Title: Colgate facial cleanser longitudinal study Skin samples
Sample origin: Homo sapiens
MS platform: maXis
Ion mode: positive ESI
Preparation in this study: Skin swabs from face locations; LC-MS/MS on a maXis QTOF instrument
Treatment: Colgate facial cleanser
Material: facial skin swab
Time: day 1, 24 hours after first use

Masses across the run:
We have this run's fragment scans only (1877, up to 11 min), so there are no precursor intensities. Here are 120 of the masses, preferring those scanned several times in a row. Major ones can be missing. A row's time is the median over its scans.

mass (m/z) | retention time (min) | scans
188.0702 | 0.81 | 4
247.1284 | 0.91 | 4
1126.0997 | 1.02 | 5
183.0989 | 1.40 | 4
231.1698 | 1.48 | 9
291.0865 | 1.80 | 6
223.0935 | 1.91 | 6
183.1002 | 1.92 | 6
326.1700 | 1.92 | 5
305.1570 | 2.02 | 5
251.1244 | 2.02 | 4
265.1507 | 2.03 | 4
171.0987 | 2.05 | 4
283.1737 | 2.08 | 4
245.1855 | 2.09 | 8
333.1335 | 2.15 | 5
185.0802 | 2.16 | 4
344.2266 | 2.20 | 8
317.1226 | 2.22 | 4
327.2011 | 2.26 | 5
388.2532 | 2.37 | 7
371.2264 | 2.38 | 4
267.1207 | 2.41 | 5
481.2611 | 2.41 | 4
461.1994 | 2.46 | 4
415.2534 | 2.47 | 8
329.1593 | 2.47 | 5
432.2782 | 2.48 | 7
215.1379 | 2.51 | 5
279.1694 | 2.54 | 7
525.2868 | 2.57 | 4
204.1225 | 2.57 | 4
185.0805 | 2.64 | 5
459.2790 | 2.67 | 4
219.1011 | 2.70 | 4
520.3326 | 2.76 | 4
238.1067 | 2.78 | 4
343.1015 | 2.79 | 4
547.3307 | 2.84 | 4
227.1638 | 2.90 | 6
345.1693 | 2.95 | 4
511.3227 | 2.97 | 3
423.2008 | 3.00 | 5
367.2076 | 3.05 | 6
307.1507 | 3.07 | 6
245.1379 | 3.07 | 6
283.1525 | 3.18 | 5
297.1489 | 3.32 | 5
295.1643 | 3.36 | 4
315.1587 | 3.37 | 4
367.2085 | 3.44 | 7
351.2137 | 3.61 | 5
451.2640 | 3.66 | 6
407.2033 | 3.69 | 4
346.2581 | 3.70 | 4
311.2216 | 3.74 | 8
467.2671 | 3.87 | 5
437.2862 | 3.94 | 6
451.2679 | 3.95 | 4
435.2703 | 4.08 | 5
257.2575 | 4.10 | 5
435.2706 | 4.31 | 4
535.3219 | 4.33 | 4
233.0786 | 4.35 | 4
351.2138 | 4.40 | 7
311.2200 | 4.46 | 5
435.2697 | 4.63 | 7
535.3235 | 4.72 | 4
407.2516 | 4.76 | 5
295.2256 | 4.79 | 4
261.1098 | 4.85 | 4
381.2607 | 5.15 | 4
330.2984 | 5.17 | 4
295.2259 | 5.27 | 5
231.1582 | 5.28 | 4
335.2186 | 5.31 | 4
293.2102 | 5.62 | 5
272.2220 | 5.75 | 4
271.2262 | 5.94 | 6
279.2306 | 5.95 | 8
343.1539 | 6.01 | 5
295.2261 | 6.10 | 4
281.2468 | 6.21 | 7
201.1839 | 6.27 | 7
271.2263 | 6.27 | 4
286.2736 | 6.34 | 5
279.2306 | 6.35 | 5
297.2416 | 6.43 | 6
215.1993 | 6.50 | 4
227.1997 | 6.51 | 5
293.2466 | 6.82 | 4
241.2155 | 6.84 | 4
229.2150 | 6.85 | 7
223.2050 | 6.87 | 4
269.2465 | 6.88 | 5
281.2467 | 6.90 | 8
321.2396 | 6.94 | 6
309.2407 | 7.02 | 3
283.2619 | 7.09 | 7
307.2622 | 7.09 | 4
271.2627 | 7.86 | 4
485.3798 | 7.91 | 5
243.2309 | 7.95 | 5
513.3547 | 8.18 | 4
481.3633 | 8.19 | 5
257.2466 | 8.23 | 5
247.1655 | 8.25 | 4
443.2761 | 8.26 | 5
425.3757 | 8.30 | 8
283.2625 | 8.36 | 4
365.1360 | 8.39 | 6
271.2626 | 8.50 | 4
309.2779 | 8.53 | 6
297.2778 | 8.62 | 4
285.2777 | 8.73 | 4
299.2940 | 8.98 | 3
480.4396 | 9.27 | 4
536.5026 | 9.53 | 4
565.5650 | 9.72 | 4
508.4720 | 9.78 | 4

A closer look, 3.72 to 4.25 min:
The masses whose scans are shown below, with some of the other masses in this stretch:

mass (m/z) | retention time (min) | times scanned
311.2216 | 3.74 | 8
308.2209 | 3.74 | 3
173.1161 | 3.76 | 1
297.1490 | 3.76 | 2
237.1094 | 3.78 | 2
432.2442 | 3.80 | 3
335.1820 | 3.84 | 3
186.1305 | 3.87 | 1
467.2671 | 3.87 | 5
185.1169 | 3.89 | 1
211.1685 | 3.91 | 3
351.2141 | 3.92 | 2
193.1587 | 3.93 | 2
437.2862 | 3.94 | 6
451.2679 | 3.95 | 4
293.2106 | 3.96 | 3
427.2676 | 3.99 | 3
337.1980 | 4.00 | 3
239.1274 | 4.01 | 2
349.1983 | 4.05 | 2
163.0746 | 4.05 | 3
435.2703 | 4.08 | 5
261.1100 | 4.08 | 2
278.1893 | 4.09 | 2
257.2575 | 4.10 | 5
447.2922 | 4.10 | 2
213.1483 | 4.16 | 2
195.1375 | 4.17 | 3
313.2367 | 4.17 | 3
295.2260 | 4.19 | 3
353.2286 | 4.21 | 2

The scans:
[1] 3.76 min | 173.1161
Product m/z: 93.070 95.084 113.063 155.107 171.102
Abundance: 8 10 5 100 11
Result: Ion formula probably C9H17O3+. Estimated probability 0.54.
Assigned peaks: 93.070: C7H9+; 155.107: C9H15O2+ (H2O lost)

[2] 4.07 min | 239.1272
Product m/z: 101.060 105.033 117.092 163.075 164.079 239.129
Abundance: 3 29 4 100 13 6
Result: Composition C13H19O4+; not identified further. Estimated probability 1.00. Class: Benzene and substituted derivatives.
Assigned peaks: 105.033: C7H5O+; 163.075: C10H11O2+ (C3H8O2 lost); 239.129: precursor

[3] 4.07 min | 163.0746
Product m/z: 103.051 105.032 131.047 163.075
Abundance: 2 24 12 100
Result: Ion formula probably C10H11O2+. This scan alone may not settle the call.

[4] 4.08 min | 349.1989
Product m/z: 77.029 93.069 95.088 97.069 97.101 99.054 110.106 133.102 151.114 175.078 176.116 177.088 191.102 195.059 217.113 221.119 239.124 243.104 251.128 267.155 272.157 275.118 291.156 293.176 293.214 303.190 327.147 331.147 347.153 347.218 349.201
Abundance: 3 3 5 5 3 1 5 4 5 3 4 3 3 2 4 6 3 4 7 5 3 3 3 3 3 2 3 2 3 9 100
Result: Ion formula probably C20H29O5+. This scan alone may not settle the call.

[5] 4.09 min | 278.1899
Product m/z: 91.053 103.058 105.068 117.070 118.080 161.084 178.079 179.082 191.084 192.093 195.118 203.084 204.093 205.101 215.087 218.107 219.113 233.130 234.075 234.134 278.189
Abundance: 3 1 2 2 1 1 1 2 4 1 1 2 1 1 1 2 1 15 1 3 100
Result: Composition C20H24N+; not identified further. Estimated probability 0.98. Class: Dibenzocycloheptenes. This scan alone may not settle the call.
Assigned peaks: 117.070: C9H9+; 191.084: C15H11+ (C5H13N lost); 205.101: C16H13+ (C4H11N lost); 233.130: C18H17+ (C2H7N lost); 278.189: precursor

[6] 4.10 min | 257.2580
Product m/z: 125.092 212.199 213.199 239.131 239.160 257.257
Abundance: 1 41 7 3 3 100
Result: Ion formula probably C15H33N2O+. This scan alone may not settle the call.

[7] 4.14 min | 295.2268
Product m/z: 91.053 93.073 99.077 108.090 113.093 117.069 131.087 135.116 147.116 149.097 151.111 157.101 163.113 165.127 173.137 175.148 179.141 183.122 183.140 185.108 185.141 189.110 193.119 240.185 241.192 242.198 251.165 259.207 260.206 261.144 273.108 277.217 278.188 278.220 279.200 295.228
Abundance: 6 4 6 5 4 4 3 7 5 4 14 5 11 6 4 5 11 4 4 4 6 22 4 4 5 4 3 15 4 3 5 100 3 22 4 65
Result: Likely formula C18H30O3 ([M+H]+, ion C18H31O3+). Estimated probability 0.90.
Assigned peaks: 91.053: C7H7+; 135.116: C10H15+; 147.116: C11H15+; 151.111: C10H15O+; 157.101: C12H13+; 165.127: C11H17O+; 175.148: C13H19+; 259.207: C18H27O+ (2 H2O lost); 277.217: C18H29O2+ (H2O lost); 295.228: precursor

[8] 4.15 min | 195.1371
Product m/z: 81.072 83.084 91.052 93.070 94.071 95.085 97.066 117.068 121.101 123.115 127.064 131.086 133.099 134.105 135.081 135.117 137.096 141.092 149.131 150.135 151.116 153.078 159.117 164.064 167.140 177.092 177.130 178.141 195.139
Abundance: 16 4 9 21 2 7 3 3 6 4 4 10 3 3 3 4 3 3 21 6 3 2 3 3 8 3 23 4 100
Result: Composition C12H19O2+; not identified further.

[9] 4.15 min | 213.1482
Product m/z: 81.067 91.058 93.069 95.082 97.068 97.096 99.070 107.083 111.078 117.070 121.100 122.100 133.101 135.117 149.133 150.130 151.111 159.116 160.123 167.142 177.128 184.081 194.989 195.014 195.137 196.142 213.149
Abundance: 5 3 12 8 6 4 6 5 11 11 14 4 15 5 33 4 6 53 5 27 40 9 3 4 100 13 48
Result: Composition C12H21O3+; not identified further. Estimated probability 1.00.
Assigned peaks: 93.069: C7H9+; 117.070: C9H9+; 121.100: C9H13+ (C3H8O3 lost); 133.101: C10H13+; 135.117: C10H15+ (C2H6O3 lost); 149.133: C11H17+ (CH2O2 + H2O lost); 151.111: C10H15O+ (C2H6O2 lost); 159.116: C12H15+ (3 H2O lost); 167.142: C11H19O+ (CH2O2 lost); 177.128: C12H17O+ (2 H2O lost); 195.137: C12H19O2+ (H2O lost); 213.149: precursor

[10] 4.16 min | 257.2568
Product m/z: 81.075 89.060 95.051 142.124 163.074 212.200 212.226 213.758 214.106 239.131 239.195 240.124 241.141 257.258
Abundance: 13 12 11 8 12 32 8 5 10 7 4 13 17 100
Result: Ion formula probably C15H33N2O+. This scan alone may not settle the call.

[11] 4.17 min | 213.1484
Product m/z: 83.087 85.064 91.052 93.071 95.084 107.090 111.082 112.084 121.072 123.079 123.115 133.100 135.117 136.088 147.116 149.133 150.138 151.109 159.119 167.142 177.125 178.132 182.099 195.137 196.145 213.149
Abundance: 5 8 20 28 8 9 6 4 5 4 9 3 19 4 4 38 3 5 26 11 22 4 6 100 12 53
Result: Likely formula C12H20O3 ([M+H]+, ion C12H21O3+). Estimated probability 0.81.
Candidates, with the chance of each: Dodecanedioic acid, O=C(O)CCCCCCCCCCC(=O)O as [M+H-H2O]+: 0.17; oxacyclotridecane-2,9-dione, O=C1CCCCCCC(=O)OCCCC1 as [M+H]+: 0.05; something else: 0.78
Assigned peaks: 85.064: C5H9O+; 93.071: C7H9+; 95.084: C7H11+; 123.115: C9H15+ (C3H6O3 lost); 135.117: C10H15+ (C2H6O3 lost); 149.133: C11H17+ (CH2O2 + H2O lost); 167.142: C11H19O+ (CH2O2 lost); 195.137: C12H19O2+ (H2O lost); 213.149: precursor

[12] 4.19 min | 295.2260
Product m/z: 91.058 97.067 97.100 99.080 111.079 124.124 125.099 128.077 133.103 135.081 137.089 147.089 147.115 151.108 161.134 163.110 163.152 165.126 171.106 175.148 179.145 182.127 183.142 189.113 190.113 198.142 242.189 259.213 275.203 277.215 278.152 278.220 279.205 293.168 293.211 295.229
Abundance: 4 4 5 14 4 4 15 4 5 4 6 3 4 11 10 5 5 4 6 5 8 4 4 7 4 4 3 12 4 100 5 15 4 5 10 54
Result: Likely formula C18H30O3 ([M+H]+, ion C18H31O3+). Estimated probability 0.90. Class: Fatty Acyls.
Assigned peaks: 97.100: C7H13+; 99.080: C6H11O+; 165.126: C11H17O+; 175.148: C13H19+; 277.215: C18H29O2+ (H2O lost); 295.229: precursor

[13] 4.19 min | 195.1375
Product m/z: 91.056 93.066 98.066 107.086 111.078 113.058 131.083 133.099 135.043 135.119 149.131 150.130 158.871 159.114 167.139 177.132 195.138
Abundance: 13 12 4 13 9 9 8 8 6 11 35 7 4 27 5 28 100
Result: Elutes with scan 11, and together they fit one molecule, C12H20O3, as [M+H]+ there and [M+H-H2O]+ here. So this ion is probably C12H19O2+.

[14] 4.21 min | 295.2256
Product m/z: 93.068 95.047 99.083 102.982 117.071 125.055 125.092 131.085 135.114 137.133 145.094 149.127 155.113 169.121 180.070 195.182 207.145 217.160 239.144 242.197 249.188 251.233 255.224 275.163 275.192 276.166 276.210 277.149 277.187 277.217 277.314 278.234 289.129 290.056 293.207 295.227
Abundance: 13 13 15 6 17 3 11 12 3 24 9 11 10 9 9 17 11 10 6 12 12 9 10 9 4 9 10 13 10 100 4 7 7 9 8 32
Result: Ion formula probably C18H31O3+. Estimated probability 0.87.
Assigned peaks: 93.068: C7H9+; 117.071: C9H9+; 131.085: C10H11+; 137.133: C10H17+; 169.121: C10H17O2+; 217.160: C15H21O+; 277.217: C18H29O2+ (H2O lost); 295.227: precursor

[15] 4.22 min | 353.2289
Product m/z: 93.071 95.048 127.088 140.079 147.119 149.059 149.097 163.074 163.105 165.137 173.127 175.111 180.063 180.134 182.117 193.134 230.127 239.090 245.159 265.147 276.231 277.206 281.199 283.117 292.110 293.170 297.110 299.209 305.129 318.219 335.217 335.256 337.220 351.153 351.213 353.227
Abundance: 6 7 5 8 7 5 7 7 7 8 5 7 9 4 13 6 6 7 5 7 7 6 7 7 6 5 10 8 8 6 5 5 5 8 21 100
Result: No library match. No formula scored well. Neutral losses: H2O to 335.217. Low-mass fragments fit 149.097 C10H13O+.

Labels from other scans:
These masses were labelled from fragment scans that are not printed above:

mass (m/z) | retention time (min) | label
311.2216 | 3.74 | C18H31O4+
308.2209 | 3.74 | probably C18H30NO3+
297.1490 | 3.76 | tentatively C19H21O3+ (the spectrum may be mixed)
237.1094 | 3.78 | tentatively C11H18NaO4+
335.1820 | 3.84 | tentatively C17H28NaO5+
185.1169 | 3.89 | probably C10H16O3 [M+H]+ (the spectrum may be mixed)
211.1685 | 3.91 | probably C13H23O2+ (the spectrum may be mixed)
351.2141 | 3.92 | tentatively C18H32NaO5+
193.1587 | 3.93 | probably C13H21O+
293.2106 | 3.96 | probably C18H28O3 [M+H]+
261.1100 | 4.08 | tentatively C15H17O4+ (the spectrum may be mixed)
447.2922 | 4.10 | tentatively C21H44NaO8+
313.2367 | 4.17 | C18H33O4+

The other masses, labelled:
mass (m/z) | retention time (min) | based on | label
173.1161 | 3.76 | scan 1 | tentatively C9H17O3+
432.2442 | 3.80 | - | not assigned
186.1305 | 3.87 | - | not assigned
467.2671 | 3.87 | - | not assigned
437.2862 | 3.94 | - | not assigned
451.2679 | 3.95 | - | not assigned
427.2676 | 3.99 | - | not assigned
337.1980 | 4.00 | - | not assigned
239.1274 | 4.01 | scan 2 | C13H19O4+
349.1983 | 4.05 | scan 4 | tentatively C20H29O5+
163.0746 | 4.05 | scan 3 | tentatively C10H11O2+
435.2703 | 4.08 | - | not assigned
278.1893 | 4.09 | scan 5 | probably C20H24N+
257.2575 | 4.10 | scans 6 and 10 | tentatively C15H33N2O+
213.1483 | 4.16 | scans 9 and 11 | probably C12H20O3 [M+H]+
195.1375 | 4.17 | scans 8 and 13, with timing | probably [M+H-H2O]+ of the molecule that gives 213.1483 (C12H20O3)
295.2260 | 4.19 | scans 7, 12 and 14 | probably C18H30O3 [M+H]+
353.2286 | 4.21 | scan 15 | not assigned

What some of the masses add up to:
- At 4.16 min, 2 masses probably come from one molecule, C12H20O3: 213.1483 [M+H]+ and 195.1375 [M+H-H2O]+.